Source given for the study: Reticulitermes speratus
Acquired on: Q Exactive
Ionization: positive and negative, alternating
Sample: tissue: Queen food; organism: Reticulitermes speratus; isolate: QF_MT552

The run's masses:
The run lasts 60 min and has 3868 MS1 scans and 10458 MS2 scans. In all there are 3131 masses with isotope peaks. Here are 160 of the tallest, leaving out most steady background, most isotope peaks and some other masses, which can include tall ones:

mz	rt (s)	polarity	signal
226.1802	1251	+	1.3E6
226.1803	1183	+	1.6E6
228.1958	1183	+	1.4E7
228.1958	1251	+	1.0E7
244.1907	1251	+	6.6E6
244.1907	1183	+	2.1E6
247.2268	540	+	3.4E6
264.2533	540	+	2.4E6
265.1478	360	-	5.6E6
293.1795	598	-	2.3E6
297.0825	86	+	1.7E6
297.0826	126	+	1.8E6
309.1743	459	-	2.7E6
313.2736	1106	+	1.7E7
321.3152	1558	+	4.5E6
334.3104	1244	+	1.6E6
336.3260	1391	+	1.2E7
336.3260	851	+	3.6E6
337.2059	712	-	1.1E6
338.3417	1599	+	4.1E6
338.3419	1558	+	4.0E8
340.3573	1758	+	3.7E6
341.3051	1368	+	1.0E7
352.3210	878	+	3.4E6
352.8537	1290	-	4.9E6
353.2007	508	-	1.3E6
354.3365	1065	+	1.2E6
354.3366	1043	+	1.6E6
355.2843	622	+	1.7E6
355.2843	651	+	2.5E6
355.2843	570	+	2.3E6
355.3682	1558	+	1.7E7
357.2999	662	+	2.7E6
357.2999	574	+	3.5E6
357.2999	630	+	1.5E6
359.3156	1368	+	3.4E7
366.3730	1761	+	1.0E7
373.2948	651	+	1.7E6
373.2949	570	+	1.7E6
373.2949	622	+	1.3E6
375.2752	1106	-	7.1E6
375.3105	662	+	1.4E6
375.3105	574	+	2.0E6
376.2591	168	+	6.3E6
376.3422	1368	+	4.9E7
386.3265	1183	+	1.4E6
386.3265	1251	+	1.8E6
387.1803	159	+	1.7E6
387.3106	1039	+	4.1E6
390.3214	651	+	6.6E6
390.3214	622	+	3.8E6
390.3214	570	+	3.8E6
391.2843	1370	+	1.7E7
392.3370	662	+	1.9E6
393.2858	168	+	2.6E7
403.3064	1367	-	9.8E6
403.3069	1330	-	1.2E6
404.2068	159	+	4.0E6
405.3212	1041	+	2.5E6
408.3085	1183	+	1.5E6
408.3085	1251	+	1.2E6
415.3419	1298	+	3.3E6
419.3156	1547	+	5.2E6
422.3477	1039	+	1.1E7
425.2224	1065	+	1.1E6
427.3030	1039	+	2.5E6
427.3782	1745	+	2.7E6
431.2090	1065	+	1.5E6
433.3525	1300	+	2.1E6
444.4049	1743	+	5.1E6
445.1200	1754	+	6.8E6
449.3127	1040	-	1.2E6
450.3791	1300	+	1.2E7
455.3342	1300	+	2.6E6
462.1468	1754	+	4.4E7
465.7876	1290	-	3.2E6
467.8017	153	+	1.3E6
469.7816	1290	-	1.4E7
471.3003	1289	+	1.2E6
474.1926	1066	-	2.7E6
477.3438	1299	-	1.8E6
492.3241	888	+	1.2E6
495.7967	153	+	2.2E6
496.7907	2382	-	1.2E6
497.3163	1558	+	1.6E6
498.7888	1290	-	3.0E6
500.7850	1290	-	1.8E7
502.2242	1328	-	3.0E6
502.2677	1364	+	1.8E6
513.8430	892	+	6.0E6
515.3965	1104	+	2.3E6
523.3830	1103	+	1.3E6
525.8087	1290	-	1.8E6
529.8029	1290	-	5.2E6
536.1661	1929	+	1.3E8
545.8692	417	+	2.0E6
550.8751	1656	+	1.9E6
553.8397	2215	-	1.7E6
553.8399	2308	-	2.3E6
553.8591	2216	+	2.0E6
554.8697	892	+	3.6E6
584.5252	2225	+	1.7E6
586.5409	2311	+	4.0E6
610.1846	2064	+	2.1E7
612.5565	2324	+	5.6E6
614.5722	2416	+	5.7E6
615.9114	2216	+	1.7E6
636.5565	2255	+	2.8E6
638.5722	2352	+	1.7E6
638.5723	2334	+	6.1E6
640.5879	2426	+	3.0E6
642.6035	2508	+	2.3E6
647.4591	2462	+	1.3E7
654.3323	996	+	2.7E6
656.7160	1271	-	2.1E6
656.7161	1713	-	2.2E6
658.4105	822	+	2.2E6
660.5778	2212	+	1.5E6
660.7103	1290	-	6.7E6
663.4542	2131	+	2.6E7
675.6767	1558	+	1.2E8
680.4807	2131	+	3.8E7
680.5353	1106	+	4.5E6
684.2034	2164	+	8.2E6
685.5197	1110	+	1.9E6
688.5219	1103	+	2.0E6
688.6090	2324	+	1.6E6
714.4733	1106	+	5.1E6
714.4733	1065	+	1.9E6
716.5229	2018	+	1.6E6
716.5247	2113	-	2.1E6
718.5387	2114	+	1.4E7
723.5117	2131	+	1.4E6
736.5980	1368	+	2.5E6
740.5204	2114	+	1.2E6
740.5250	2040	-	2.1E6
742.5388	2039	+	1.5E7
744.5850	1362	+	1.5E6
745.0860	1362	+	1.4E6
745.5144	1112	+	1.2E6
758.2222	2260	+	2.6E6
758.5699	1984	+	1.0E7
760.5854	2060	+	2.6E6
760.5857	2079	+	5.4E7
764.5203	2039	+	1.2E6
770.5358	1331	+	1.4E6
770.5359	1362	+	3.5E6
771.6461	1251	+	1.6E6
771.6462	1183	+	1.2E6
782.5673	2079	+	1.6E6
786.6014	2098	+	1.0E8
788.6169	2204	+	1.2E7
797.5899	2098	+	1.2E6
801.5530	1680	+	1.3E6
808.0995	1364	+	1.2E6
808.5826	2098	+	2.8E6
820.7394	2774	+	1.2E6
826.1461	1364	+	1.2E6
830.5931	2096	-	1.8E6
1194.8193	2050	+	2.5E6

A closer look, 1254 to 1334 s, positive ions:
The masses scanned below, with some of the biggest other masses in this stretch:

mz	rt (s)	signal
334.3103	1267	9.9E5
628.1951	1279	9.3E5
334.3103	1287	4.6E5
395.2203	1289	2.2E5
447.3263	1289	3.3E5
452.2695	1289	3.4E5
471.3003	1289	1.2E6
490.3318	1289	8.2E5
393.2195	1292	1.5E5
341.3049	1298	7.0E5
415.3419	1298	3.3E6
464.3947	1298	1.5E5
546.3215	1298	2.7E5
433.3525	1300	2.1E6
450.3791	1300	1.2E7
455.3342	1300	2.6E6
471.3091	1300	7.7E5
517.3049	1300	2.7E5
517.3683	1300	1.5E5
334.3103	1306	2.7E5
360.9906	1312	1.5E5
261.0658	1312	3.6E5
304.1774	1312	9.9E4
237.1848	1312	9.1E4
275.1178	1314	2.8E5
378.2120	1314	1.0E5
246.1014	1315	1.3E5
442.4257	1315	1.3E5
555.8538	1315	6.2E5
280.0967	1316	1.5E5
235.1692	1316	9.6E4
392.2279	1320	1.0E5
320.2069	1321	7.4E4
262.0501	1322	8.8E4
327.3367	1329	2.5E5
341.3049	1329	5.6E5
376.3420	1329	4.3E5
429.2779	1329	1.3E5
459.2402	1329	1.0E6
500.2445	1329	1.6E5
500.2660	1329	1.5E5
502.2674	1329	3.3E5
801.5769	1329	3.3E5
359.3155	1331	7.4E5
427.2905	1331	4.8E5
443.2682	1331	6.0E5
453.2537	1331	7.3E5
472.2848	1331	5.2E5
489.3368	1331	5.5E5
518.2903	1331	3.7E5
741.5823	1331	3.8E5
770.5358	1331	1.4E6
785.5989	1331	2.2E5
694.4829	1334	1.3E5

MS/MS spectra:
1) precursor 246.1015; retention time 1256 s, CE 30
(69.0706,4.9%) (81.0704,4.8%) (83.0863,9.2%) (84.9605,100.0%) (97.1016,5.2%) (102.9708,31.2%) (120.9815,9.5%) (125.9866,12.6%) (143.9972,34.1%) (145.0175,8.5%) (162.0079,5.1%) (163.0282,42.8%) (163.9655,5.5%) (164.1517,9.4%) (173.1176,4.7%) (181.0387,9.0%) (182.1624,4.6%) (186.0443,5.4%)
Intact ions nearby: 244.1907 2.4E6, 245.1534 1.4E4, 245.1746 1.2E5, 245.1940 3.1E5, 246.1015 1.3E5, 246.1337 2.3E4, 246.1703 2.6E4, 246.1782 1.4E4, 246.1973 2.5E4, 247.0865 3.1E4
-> Reads as calcium adduct ion (CaC9H20NO4+).

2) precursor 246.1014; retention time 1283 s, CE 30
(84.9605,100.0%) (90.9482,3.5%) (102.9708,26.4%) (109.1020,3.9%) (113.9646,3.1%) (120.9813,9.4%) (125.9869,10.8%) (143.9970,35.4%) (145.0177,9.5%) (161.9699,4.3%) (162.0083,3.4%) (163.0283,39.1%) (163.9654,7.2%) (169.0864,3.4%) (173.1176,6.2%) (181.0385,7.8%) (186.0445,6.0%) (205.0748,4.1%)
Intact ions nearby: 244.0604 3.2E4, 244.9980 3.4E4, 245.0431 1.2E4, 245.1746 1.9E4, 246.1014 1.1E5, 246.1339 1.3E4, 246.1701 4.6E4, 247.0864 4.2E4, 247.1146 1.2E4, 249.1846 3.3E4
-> Reads as calcium adduct ion (CaC9H20NO4+).

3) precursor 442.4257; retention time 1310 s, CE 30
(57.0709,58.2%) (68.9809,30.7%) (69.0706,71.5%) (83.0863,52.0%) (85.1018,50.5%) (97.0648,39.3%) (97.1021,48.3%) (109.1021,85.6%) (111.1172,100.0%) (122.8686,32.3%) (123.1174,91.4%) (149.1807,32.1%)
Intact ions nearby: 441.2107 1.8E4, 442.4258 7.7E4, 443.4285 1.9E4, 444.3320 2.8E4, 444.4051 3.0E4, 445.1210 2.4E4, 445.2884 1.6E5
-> Tentative composition C27H56NO3+.
Annotated peaks:
  57.0709 C4H9+
  69.0706 C5H9+
  83.0863 C6H11+
  85.1018 C6H13+
  97.0648 C6H9O+
  97.1021 C7H13+
  109.1021 C8H13+
  111.1172 C8H15+
  123.1174 C9H15+

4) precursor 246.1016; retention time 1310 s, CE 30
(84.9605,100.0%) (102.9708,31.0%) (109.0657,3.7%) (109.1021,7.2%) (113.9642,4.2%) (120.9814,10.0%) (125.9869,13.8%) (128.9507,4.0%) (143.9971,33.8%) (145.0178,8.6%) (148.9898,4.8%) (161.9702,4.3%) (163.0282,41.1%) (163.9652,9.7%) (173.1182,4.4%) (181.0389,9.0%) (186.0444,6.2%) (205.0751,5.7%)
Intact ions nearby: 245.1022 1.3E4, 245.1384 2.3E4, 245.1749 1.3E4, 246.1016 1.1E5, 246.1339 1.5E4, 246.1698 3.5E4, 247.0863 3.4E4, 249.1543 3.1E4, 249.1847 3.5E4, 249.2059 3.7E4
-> Reads as calcium adduct ion (CaC9H20NO4+).

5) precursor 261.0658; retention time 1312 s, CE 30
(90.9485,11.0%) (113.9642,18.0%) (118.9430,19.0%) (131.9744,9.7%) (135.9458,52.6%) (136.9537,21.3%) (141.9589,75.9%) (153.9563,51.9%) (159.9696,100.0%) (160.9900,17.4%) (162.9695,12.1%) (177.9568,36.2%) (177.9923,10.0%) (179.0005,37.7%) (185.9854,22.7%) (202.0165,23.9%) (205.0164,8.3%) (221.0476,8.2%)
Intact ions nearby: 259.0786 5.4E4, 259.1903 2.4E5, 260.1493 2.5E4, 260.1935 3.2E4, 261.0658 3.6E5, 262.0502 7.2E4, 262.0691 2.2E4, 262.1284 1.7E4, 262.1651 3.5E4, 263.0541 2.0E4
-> Reads as iron adduct ion (FeC9H19NO4+).

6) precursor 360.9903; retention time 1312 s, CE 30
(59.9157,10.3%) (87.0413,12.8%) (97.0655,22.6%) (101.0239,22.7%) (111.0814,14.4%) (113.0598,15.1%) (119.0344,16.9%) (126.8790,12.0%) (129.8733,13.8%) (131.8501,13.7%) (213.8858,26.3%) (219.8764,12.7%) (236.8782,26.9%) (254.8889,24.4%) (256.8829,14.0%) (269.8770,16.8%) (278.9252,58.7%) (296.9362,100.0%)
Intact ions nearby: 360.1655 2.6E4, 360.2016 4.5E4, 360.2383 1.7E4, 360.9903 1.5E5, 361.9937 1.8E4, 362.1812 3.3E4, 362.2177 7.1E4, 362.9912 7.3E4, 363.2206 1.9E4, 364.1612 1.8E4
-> Reads as inorganic or metal-containing ion.

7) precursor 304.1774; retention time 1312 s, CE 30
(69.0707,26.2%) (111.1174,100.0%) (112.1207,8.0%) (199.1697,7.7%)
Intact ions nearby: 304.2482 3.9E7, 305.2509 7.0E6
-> No confident match or formula. The spectrum may be mixed.

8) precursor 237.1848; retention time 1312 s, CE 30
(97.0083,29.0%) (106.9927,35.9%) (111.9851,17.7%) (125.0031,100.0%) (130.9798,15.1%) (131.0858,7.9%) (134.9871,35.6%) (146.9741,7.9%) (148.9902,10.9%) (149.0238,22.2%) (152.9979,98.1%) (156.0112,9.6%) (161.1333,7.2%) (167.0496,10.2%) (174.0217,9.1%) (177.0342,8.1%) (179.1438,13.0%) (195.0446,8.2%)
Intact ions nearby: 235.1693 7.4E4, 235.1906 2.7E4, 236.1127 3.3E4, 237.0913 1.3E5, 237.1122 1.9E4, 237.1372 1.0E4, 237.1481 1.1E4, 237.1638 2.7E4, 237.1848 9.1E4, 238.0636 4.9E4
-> Tentative composition C15H25O2+. The call may need more than this one scan. Much of the strong signal is not assigned to this ion. The spectrum may be mixed.

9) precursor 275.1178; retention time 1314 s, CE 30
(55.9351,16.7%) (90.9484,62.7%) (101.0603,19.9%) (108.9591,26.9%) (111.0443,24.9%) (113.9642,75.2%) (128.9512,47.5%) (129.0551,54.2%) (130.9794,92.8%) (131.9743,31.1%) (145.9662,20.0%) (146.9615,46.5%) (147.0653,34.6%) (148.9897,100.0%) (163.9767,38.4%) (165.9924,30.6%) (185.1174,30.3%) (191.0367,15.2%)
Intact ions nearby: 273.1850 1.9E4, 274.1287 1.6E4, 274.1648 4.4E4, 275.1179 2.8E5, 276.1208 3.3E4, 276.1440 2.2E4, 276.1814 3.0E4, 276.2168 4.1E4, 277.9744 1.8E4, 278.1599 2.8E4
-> Reads as iron adduct ion (FeC11H25NO3+).

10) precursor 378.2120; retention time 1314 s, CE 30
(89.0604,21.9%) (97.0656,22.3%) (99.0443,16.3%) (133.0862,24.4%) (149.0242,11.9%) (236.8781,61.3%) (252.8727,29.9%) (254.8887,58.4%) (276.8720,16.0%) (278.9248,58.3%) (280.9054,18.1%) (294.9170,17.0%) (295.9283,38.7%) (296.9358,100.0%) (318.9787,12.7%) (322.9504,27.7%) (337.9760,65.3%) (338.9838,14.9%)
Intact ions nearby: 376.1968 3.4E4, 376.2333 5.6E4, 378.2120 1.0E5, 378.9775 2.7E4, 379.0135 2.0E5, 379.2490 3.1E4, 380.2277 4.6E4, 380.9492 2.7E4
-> No annotation.

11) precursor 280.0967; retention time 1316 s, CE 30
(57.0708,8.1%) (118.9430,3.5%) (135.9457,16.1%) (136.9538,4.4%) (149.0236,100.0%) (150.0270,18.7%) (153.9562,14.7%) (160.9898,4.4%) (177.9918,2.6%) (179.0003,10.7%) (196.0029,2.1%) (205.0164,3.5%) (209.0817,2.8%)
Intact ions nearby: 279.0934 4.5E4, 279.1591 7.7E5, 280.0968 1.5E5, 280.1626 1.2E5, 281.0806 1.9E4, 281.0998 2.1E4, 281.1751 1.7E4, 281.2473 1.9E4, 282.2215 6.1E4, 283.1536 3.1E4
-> Ranked ion formulas (unconfirmed): C17H14NO3+, score 0.22.

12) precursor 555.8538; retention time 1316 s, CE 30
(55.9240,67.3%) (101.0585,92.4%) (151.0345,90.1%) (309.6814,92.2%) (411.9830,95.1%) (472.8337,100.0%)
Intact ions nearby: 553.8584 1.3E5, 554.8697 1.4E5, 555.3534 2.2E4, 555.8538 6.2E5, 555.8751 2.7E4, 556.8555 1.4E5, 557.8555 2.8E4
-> Reads as inorganic or metal-containing ion.

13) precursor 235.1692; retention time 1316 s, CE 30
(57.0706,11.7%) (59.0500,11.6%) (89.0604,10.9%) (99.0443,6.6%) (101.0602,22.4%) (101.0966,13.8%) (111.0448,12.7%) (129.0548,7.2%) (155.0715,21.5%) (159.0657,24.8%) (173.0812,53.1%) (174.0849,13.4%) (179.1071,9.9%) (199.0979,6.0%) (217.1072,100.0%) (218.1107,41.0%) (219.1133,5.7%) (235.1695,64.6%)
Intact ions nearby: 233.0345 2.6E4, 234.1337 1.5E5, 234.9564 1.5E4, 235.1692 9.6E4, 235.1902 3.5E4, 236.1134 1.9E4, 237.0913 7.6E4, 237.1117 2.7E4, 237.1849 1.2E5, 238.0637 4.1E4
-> Tentative composition C15H23O2+. The call may need more than this one scan. Much of the strong signal is not assigned to this ion.

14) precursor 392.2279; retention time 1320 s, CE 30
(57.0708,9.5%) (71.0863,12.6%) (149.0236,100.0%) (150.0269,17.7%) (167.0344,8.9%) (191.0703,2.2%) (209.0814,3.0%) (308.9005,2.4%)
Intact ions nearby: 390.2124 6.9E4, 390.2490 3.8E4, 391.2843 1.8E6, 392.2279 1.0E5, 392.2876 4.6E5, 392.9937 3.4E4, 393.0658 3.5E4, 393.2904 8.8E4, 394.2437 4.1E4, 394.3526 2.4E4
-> Tentative composition C18H34NO8+. The call may need more than this one scan. The spectrum may be mixed.
Annotated peaks:
  57.0708 C4H9+
  71.0863 C5H11+
  149.0236 C8H5O3+
  167.0344 C8H7O4+

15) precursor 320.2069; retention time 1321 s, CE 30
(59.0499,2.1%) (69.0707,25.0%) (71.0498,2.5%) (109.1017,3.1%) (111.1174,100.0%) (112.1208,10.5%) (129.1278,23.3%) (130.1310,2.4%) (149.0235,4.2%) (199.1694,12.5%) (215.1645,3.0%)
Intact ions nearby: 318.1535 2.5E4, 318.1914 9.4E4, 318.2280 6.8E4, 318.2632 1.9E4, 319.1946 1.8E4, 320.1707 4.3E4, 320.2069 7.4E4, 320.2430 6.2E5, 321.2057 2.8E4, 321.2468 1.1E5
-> Likely formula C15H26O6 ([M+NH4]+, ion C15H30NO6+). The spectrum may be mixed.
Annotated peaks:
  69.0707 C5H9+
  111.1174 C8H15+
  129.1278 C8H17O+
  149.0235 C8H5O3+
  199.1694 C12H23O2+

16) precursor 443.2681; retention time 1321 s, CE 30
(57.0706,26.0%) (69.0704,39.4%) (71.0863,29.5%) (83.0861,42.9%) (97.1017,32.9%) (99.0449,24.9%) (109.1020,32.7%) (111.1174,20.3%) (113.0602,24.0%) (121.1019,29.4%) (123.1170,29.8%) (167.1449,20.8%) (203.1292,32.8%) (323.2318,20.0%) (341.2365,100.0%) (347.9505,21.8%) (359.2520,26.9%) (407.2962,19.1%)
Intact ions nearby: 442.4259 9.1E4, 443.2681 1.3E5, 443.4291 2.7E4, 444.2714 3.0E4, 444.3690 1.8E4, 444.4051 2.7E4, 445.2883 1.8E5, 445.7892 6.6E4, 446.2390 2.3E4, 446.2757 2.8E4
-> No confident match or formula.

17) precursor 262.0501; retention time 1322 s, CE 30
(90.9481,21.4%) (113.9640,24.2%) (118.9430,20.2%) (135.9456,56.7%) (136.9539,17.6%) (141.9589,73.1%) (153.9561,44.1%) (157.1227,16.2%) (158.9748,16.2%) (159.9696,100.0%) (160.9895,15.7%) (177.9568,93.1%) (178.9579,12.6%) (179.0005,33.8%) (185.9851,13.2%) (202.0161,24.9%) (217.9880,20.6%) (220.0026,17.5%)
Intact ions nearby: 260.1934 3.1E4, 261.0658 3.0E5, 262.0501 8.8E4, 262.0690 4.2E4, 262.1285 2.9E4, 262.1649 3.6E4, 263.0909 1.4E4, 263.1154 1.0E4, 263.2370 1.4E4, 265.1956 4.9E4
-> Reads as inorganic or metal-containing ion. The spectrum may be mixed.

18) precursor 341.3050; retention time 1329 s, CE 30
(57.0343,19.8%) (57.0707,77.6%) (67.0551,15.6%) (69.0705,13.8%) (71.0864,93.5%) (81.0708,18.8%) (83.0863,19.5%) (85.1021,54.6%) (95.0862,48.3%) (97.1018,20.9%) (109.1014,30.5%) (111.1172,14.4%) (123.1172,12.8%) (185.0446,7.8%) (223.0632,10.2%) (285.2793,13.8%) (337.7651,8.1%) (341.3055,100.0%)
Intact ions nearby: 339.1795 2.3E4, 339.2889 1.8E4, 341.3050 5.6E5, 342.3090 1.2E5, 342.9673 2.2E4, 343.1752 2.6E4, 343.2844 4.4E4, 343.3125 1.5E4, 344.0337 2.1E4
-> [M+H-H2O]+ of MG 18:0, C21H42O4.
Annotated peaks:
  57.0343 C3H5O+
  57.0707 C4H9+
  67.0551 C5H7+
  69.0705 C5H9+
  71.0864 C5H11+
  81.0708 C6H9+
  83.0863 C6H11+
  85.1021 C6H13+
  95.0862 C7H11+
  97.1018 C7H13+
  109.1014 C8H13+
  111.1172 C8H15+
  123.1172 C9H15+
  285.2793 C18H37O2+ loss of C3H4O
  341.3055 C21H41O3+ precursor

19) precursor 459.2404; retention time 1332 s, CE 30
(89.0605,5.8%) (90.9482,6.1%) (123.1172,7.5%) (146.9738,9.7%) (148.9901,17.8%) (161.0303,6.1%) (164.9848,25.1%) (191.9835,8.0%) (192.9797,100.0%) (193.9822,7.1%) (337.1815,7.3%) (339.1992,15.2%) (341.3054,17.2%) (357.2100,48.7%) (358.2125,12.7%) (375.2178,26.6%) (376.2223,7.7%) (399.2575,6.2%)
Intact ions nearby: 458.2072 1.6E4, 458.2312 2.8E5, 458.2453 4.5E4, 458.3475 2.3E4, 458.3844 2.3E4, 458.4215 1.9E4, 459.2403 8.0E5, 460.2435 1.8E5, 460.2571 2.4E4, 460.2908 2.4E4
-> Unknown.

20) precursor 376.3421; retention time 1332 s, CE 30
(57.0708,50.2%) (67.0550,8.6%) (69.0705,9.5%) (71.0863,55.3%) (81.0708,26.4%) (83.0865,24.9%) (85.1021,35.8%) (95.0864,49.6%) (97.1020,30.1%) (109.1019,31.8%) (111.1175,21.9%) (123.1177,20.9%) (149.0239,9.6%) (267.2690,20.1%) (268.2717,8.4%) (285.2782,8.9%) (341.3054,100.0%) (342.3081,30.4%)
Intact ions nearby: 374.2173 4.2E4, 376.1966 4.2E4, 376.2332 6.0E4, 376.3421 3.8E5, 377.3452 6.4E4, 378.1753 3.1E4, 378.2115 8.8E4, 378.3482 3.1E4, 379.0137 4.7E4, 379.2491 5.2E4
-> Comes out with scan 18, and the two masses fit one molecule, C21H42O4, as [M+H-H2O]+ there and [M+NH4]+ here. [M+NH4]+ of MG 18:0, C21H42O4.
Annotated peaks:
  57.0708 C4H9+
  67.0550 C5H7+
  69.0705 C5H9+
  71.0863 C5H11+
  81.0708 C6H9+
  83.0865 C6H11+
  85.1021 C6H13+
  95.0864 C7H11+
  97.1020 C7H13+
  109.1019 C8H13+
  111.1175 C8H15+
  123.1177 C9H15+
  267.2690 C18H35O+
  341.3054 C21H41O3+ loss of H2O + NH3

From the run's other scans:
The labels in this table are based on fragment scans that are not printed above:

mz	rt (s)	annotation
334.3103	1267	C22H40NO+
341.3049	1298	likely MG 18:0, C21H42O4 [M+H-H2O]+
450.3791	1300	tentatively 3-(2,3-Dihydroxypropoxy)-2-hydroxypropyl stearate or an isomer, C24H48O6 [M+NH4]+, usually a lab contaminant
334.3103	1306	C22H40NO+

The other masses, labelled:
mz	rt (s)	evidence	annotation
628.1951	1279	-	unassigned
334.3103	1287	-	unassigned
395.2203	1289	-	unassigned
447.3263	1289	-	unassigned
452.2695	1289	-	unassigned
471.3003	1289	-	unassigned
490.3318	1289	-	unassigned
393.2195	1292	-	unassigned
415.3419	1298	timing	probably [M+H-H2O]+ of the molecule that gives 450.3791 (C24H48O6), usually a lab contaminant
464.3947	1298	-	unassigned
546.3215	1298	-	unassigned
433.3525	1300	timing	probably [M+H]+ of the molecule that gives 450.3791 (C24H48O6), usually a lab contaminant
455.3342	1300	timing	probably [M+Na]+ of the molecule that gives 450.3791 (C24H48O6), usually a lab contaminant
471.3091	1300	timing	probably [M+K]+ of the molecule that gives 450.3791 (C24H48O6), usually a lab contaminant
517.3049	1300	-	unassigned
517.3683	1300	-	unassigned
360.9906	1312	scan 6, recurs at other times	probably an inorganic or metal-containing ion (perhaps background, or a peak's tail)
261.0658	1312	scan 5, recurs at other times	probably an iron adduct ion (perhaps background, or a peak's tail)
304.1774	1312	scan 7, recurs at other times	unassigned (perhaps background, or a peak's tail)
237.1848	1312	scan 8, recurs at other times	tentatively C15H25O2+ (the spectrum may be mixed) (perhaps background, or a peak's tail)
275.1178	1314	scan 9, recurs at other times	probably an iron adduct ion (perhaps background, or a peak's tail)
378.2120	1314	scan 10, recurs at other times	unassigned (perhaps background, or a peak's tail)
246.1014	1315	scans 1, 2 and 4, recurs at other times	probably a calcium adduct ion (perhaps background, or a peak's tail)
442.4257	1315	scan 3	tentatively C27H56NO3+
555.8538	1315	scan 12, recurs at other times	probably an inorganic or metal-containing ion (perhaps background, or a peak's tail)
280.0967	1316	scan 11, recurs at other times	unassigned (perhaps background, or a peak's tail)
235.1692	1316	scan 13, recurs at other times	tentatively C15H23O2+ (the spectrum may be mixed) (perhaps background, or a peak's tail)
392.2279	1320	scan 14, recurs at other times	tentatively C18H34NO8+ (the spectrum may be mixed) (perhaps background, or a peak's tail)
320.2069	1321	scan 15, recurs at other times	probably C15H26O6 [M+NH4]+ (the spectrum may be mixed) (perhaps background, or a peak's tail)
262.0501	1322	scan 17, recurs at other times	probably an inorganic or metal-containing ion (perhaps background, or a peak's tail)
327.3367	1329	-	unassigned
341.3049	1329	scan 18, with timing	probably [M+H-H2O]+ of the molecule that gives 376.3420 (MG 18:0)
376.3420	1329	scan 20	MG 18:0, C21H42O4 [M+NH4]+
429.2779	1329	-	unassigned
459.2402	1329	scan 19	unassigned
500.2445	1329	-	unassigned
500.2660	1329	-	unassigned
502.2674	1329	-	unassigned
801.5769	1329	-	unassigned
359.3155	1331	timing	probably [M+H]+ of the molecule that gives 376.3420 (MG 18:0)
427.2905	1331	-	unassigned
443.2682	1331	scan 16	unassigned
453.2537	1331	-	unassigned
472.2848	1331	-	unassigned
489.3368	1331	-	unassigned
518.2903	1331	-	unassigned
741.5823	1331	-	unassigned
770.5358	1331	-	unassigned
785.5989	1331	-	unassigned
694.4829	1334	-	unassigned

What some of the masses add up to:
- At 1300 s, 5 masses probably come from one molecule, tentatively 3-(2,3-Dihydroxypropoxy)-2-hydroxypropyl stearate or an isomer (C24H48O6), usually a lab contaminant: 450.3791 [M+NH4]+, 433.3525 [M+H]+, 455.3342 [M+Na]+, 471.3091 [M+K]+ and 415.3419 [M+H-H2O]+.
- At 1329 s, 3 masses probably come from one molecule, MG 18:0 (C21H42O4): 376.3420 [M+NH4]+, 359.3155 [M+H]+ and 341.3049 [M+H-H2O]+.